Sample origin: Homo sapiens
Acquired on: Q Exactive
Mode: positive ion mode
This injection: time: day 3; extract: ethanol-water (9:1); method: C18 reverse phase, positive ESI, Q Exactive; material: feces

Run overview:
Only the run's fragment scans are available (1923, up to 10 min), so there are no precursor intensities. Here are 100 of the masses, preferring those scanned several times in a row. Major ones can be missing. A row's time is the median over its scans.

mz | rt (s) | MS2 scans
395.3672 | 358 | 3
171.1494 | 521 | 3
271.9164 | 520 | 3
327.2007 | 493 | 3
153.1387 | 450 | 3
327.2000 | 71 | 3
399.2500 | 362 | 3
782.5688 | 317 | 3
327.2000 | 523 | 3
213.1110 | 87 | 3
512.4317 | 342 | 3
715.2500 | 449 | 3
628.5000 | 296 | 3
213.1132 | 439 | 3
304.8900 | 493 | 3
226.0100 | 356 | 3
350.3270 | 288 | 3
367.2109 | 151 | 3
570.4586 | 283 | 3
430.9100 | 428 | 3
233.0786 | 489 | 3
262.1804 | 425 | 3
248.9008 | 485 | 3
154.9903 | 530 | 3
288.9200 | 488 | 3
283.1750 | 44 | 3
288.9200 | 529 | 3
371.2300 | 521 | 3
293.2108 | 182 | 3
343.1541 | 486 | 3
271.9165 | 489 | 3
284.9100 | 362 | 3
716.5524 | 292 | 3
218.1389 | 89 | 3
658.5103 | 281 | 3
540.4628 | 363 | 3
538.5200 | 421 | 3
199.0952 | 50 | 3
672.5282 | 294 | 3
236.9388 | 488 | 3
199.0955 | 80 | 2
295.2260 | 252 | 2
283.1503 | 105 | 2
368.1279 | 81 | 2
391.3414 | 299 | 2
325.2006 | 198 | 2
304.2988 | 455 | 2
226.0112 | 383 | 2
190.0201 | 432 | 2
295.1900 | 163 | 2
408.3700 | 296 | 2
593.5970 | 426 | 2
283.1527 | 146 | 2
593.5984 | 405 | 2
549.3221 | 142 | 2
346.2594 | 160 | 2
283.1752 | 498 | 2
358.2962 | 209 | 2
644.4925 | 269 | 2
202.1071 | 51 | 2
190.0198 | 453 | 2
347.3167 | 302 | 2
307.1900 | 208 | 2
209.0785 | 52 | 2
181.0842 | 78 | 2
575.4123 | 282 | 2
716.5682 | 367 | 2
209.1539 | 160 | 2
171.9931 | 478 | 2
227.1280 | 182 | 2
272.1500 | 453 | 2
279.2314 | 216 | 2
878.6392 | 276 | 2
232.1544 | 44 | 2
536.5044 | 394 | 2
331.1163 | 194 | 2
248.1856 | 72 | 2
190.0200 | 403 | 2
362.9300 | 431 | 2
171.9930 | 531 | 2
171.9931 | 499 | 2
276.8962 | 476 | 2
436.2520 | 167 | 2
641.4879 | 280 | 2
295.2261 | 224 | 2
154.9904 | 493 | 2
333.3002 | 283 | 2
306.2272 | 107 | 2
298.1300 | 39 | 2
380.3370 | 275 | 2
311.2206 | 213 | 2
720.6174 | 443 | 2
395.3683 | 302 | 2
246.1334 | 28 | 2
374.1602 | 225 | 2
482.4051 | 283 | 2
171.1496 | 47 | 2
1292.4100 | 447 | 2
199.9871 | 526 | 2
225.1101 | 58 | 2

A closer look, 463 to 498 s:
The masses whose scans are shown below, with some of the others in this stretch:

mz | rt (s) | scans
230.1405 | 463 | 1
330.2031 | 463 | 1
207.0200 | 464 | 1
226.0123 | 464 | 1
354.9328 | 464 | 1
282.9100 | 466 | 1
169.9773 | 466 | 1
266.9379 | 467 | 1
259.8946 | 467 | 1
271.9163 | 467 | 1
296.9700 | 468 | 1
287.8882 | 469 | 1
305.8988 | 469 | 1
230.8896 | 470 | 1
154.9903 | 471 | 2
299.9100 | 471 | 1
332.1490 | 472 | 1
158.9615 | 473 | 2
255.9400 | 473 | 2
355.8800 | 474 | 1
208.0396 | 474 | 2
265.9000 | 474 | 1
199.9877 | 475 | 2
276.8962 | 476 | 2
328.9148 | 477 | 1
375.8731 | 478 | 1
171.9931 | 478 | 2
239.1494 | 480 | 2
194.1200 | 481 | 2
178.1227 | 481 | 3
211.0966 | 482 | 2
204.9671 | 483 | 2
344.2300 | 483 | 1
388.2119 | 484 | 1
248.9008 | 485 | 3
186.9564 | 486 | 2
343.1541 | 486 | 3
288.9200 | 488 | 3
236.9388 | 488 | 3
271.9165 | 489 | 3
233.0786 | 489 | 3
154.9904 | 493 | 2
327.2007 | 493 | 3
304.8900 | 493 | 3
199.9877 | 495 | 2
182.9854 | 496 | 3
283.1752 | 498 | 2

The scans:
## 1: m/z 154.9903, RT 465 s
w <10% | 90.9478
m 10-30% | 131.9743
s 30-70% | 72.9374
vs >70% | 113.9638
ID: Reads as inorganic or metal-containing ion.

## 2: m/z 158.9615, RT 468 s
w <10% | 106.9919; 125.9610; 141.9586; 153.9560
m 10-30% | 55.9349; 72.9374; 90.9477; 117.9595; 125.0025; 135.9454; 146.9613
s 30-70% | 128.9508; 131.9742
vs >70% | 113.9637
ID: Reads as salt cluster ion.

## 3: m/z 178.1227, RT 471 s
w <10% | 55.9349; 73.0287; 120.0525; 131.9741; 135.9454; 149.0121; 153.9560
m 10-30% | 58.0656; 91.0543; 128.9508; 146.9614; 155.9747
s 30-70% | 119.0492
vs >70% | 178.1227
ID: Tentatively trimethyl(phenacyl)azanium, C[N+](C)(C)CC(=O)c1ccccc1 (C11H16NO, [M]+).
Candidates for C11H16NO [M]+, with the chance of each:
trimethyl(phenacyl)azanium, C[N+](C)(C)CC(=O)c1ccccc1, p=0.55
not listed, p=0.45
Peak formulas, by exact mass:
178.1227: precursor
119.0492: C8H7O+ (C3H9N lost)
91.0543: C7H7+ (C4H9NO lost)
58.0656: C3H8N+

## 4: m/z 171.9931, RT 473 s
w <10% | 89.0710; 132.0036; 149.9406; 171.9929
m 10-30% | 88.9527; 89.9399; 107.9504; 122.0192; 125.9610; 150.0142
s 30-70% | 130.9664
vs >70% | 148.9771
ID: Reads as inorganic or metal-containing ion.

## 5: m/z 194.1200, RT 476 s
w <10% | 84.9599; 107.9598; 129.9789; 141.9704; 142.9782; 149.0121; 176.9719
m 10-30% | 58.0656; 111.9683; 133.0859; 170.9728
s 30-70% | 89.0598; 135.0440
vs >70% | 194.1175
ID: C11H16NO2+; most likely C11H15NO2 as [M+H]+. No structure assigned.
Peak formulas, by exact mass:
194.1175: precursor
135.0440: C8H7O2+ (C3H9N lost)
58.0656: C3H8N+

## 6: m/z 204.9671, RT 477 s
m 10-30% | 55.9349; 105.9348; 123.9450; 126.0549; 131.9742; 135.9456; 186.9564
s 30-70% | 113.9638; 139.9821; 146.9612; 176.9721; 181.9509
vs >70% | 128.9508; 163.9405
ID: Reads as inorganic or metal-containing ion.

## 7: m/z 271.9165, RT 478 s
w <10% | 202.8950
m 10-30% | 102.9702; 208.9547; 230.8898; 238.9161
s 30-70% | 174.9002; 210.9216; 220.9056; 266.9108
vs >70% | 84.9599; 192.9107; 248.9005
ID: Reads as inorganic or metal-containing ion.

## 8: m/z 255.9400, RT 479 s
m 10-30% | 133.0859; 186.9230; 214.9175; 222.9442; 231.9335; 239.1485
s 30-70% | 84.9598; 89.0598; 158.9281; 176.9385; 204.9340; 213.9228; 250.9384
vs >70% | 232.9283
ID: Reads as inorganic or metal-containing ion.

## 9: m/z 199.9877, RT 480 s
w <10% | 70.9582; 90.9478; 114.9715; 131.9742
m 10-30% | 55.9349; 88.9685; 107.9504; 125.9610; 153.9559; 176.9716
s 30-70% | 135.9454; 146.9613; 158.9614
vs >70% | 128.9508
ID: Reads as inorganic or metal-containing ion.

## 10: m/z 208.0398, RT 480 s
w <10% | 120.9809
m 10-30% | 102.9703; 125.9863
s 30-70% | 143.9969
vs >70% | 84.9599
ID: Likely calcium adduct ion: CaC7H10N3O2+.

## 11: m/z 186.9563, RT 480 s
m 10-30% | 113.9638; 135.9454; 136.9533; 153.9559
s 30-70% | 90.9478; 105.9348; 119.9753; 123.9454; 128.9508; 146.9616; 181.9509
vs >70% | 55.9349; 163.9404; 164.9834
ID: Reads as inorganic or metal-containing ion.

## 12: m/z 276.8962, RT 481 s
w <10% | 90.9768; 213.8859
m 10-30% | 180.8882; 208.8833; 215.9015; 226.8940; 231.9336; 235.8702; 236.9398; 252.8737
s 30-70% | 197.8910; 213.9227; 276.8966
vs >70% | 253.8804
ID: Reads as inorganic or metal-containing ion.

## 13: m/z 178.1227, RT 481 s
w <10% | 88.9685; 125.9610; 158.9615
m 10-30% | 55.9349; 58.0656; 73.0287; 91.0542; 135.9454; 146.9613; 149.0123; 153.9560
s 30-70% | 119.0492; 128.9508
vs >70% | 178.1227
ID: Ion formula C11H16NO+; adduct and structure open. This scan alone may not settle the call.

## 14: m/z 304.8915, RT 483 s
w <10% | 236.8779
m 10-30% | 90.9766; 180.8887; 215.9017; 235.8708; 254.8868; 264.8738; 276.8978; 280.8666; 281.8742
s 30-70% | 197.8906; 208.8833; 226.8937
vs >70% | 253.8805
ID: Reads as inorganic or metal-containing ion.

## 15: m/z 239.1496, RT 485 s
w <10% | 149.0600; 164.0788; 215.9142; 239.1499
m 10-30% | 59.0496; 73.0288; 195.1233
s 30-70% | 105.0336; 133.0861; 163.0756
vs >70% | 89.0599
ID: Tentatively pentaethylene glycol, OCCOCCOCCOCCOCCO or a related isomer (C10H22O6, [M+H]+). Likely class: Organooxygen compounds.
Candidates for C10H22O6 [M+H]+, with the chance of each:
pentaethylene glycol, OCCOCCOCCOCCOCCO, p=0.32
not listed, p=0.68
Peak formulas, by exact mass:
239.1499: precursor
195.1233: C8H19O5+ (C2H4O lost)
133.0861: C6H13O3+
105.0336: C7H5O+
89.0599: C4H9O2+
73.0288: C3H5O2+
59.0496: C3H7O+

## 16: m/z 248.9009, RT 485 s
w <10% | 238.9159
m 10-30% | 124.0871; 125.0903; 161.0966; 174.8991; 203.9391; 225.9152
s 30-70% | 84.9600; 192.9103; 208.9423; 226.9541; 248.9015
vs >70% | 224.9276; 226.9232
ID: Reads as inorganic or metal-containing ion.

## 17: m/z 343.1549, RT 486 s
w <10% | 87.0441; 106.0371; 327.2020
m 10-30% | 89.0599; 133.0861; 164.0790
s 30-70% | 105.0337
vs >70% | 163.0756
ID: Tentatively Di(propylene glycol) dibenzoate, CC(COCC(C)OC(=O)c1ccccc1)OC(=O)c1ccccc1 (C20H22O5, [M+H]+). Likely class: Benzene and substituted derivatives.
Candidates for C20H22O5 [M+H]+, with the chance of each:
Di(propylene glycol) dibenzoate, CC(COCC(C)OC(=O)c1ccccc1)OC(=O)c1ccccc1, p=0.59
2-(2-benzoyloxypropoxy)propyl benzoate, CC(COC(=O)c1ccccc1)OCC(C)OC(=O)c1ccccc1, p=0.11
3-(3-benzoyloxypropoxy)propyl benzoate, O=C(OCCCOCCCOC(=O)c1ccccc1)c1ccccc1, p=0.10
2-(1-benzoyloxypropan-2-yloxy)propyl benzoate, CC(COC(=O)c1ccccc1)OC(C)COC(=O)c1ccccc1, p=0.09
not listed, p=0.11
Peak formulas, by exact mass:
163.0756: C10H11O2+
105.0337: C7H5O+
87.0441: C4H7O2+

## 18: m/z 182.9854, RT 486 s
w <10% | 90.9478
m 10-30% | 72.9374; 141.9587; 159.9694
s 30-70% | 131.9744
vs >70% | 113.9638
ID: Reads as inorganic or metal-containing ion.

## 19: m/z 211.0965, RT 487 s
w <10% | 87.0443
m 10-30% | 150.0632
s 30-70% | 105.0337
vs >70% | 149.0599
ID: Tentatively 2-(2-Hydroxyethoxy)ethyl benzoate, O=C(OCCOCCO)c1ccccc1 or a related isomer (C11H14O4, [M+H]+). Likely class: Benzene and substituted derivatives.
Candidates for C11H14O4 [M+H]+, with the chance of each:
2-(2-Hydroxyethoxy)ethyl benzoate, O=C(OCCOCCO)c1ccccc1, p=0.45
not listed, p=0.55
Peak formulas, by exact mass:
149.0599: C9H9O2+ (C2H6O2 lost)
105.0337: C7H5O+
87.0443: C4H7O2+

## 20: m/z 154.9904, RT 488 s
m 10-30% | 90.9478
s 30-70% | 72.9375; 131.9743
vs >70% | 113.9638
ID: Reads as inorganic or metal-containing ion.

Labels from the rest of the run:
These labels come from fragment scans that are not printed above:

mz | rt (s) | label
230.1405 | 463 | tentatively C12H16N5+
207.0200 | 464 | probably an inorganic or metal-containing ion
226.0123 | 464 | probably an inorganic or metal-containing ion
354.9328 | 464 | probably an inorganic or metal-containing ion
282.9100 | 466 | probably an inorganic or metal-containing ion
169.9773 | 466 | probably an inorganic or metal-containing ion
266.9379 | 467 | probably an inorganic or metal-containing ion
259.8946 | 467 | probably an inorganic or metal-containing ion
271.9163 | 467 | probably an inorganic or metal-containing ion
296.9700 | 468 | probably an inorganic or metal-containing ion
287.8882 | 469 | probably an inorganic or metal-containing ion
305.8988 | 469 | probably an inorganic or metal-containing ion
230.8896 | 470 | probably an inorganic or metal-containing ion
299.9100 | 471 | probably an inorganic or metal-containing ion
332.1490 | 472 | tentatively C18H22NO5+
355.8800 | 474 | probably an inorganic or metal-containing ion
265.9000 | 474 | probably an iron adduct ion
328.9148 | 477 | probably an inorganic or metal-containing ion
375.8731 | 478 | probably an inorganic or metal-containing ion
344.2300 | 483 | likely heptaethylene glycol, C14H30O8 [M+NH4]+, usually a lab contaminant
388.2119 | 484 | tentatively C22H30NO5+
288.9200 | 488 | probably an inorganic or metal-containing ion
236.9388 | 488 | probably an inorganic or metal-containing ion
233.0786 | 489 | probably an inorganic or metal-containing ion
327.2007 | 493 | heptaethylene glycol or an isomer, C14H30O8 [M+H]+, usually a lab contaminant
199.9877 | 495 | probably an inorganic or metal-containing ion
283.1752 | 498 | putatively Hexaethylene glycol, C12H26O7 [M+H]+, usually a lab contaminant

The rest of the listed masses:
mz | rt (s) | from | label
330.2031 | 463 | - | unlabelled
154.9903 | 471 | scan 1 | probably an inorganic or metal-containing ion
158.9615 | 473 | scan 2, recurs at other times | probably a salt cluster ion (perhaps background, or a peak's tail)
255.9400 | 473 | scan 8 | probably an inorganic or metal-containing ion
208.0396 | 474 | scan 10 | probably a calcium adduct ion
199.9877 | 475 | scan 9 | probably an inorganic or metal-containing ion
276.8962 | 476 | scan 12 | probably an inorganic or metal-containing ion
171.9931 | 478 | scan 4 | probably an inorganic or metal-containing ion
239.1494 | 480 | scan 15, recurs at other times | tentatively pentaethylene glycol or an isomer, C10H22O6 [M+H]+, usually a lab contaminant (perhaps background, or a peak's tail)
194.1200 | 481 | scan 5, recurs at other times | probably C11H15NO2 [M+H]+ (perhaps background, or a peak's tail)
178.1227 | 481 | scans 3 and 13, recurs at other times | tentatively trimethyl(phenacyl)azanium, C11H16NO [M]+ (perhaps background, or a peak's tail)
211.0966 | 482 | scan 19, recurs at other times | tentatively 2-(2-Hydroxyethoxy)ethyl benzoate or an isomer, C11H14O4 [M+H]+, usually a lab contaminant (perhaps background, or a peak's tail)
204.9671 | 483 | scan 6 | probably an inorganic or metal-containing ion
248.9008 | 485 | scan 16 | probably an inorganic or metal-containing ion
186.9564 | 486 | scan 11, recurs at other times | probably an inorganic or metal-containing ion (perhaps background, or a peak's tail)
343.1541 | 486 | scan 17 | tentatively Di(propylene glycol) dibenzoate, C20H22O5 [M+H]+, usually a lab contaminant
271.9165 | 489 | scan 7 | probably an inorganic or metal-containing ion
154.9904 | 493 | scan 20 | probably an inorganic or metal-containing ion
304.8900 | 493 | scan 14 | probably an inorganic or metal-containing ion
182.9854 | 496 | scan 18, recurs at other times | probably an inorganic or metal-containing ion (perhaps background, or a peak's tail)